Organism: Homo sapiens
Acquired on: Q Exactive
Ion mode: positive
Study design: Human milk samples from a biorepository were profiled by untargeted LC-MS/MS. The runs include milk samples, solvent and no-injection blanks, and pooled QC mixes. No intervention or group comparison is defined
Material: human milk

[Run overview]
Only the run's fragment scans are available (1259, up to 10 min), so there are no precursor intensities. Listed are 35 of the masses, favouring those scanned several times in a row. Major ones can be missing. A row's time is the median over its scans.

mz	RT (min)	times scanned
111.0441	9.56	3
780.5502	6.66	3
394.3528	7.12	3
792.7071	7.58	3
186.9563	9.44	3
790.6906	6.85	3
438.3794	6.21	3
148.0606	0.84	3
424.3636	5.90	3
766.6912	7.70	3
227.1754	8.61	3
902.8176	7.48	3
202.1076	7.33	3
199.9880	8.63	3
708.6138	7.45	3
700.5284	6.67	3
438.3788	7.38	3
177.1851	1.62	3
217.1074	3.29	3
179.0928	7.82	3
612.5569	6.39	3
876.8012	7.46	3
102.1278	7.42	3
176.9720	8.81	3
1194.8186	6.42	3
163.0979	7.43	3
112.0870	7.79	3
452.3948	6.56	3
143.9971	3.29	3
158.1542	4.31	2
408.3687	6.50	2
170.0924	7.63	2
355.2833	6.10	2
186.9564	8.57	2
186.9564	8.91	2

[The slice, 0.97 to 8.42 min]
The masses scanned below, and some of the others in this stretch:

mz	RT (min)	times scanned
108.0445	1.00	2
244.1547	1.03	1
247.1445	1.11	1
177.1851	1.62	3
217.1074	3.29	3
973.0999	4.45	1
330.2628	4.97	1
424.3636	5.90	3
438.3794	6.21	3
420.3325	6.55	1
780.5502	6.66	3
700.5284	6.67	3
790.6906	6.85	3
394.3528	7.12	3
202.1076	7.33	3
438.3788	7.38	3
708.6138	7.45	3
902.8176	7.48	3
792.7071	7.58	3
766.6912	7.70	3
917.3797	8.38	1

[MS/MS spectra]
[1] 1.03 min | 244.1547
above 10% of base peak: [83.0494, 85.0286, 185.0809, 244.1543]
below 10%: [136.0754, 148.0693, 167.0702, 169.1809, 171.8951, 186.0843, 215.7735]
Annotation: Ion formula C12H22NO4+; adduct and structure open. (p = 1.00). Class: Fatty Acyls.
Annotated peaks:
  83.0494 C5H7O+
  85.0286 C4H5O2+
  167.0702 C9H11O3+
  185.0809 C9H13O4+ (C3H9N lost)
  244.1543 C12H22NO4+ precursor

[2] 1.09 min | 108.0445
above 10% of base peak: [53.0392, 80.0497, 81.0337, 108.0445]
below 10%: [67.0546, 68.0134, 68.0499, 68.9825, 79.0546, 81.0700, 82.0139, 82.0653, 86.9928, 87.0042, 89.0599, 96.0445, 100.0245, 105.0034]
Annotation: Ion formula C6H6NO+; adduct and structure open. (p = 0.99).
Annotated peaks:
  53.0392 C4H5+ (C2HNO lost)
  68.0134 C3H2NO+ (C3H4 lost)
  80.0497 C5H6N+ (CO lost)
  81.0337 C5H5O+ (HCN lost)
  108.0445 C6H6NO+ precursor
Candidates, with the chance of each:
  3-amino-4-hydroxycyclohexa-2,5-dien-1-one, NC1=CC(=O)C=CC1O as [M+H-H2O]+ (0.18)
  Pyridine-3-carbaldehyde, O=Cc1cccnc1 as [M+H]+ (0.05)
  none of these (0.77)

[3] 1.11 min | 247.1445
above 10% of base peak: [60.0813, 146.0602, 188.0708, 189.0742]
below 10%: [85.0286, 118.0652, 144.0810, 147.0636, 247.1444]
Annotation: Putatively Hypaphorine (C14H18N2O2, [M+H]+): C[N+](C)(C)C(Cc1c[nH]c2ccccc12)C(=O)[O-].
Annotated peaks:
  60.0813 C3H10N+ protonated trimethylamine
  118.0652 C8H8N+ from *c1c[nH]c2ccccc12
  144.0810 C10H10N+
  146.0602 C9H8NO+
  188.0708 C11H10NO2+ (C3H9N lost)
  247.1444 C14H19N2O2+ precursor

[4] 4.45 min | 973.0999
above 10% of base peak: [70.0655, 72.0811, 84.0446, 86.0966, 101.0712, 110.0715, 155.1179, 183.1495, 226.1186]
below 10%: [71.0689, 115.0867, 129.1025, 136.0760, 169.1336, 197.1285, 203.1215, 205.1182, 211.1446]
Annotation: Low-mass fragments fit 169.1336 C9H17N2O+, 155.1179 C8H15N2O+, 115.0867 C5H11N2O+, 110.0715 C5H8N3+, 101.0712 C4H9N2O+, 86.0966 C5H12N+, 84.0446 C4H6NO+, 72.0811 C4H10N+, 70.0655 C4H8N+. No formula scored well. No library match.

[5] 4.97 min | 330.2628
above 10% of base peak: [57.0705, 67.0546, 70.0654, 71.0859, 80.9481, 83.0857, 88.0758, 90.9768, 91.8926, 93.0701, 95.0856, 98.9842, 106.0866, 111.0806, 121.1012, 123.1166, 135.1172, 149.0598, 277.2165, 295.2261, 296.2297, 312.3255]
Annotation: Ion formula C18H36NO4+; adduct and structure open. This scan alone may not settle the call. (p = 0.91).
Annotated peaks:
  57.0705 C4H9+
  67.0546 C5H7+
  71.0859 C5H11+
  83.0857 C6H11+
  93.0701 C7H9+
  95.0856 C7H11+
  111.0806 C7H11O+
  121.1012 C9H13+
  123.1166 C9H15+
  135.1172 C10H15+
  149.0598 C9H9O2+
  277.2165 C18H29O2+ (2 H2O + NH3 lost)

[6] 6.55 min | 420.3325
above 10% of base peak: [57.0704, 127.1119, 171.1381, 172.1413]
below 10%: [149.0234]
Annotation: Likely Triethylene glycol bis(2-ethylhexanoate), CCCCC(CC)C(=O)OCCOCCOCCOC(=O)C(CC)CCCC (C22H42O6, [M+NH4]+). (p = 0.85).
Annotated peaks:
  57.0704 C4H9+ from *CCCC
  127.1119 C8H15O+ from *C(=O)C(CC)CCCC
  171.1381 C10H19O2+ from *CCOC(=O)C(CC)CCCC
Candidates for C22H42O6 [M+NH4]+, with the chance of each:
  Triethylene glycol bis(2-ethylhexanoate), CCCCC(CC)C(=O)OCCOCCOCCOC(=O)C(CC)CCCC (0.85)
  none of these (0.15)

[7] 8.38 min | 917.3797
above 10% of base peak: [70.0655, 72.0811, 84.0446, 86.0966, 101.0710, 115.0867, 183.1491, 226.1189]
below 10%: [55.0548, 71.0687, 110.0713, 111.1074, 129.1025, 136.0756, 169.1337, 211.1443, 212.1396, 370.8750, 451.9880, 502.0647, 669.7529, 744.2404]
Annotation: Low-mass fragments fit 169.1337 C9H17N2O+, 129.1025 C6H13N2O+, 115.0867 C5H11N2O+, 110.0713 C5H8N3+, 101.0710 C4H9N2O+, 86.0966 C5H12N+, 84.0446 C4H6NO+, 72.0811 C4H10N+, 70.0655 C4H8N+. No formula scored well. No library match.

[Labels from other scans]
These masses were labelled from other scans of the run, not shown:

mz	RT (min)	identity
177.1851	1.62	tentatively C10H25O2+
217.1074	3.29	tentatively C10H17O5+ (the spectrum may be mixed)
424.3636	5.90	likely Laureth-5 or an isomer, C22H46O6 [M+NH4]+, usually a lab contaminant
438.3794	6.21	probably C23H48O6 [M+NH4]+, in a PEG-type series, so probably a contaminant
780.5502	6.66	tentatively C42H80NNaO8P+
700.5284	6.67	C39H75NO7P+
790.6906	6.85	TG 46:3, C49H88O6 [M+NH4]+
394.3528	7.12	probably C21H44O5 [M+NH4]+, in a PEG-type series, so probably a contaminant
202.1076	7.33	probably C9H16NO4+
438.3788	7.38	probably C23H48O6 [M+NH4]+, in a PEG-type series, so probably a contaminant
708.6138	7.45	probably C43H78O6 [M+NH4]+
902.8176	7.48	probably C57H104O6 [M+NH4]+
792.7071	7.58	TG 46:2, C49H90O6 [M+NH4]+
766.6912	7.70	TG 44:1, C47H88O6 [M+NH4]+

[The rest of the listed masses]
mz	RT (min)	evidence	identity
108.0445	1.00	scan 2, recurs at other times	C6H6NO+ (perhaps background, or a peak's tail)
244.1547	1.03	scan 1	C12H22NO4+
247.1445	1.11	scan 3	putatively Hypaphorine, C14H18N2O2 [M+H]+
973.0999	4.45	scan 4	unlabelled
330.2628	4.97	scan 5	probably C18H36NO4+
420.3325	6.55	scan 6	likely Triethylene glycol bis(2-ethylhexanoate), C22H42O6 [M+NH4]+, usually a lab contaminant
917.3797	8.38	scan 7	unlabelled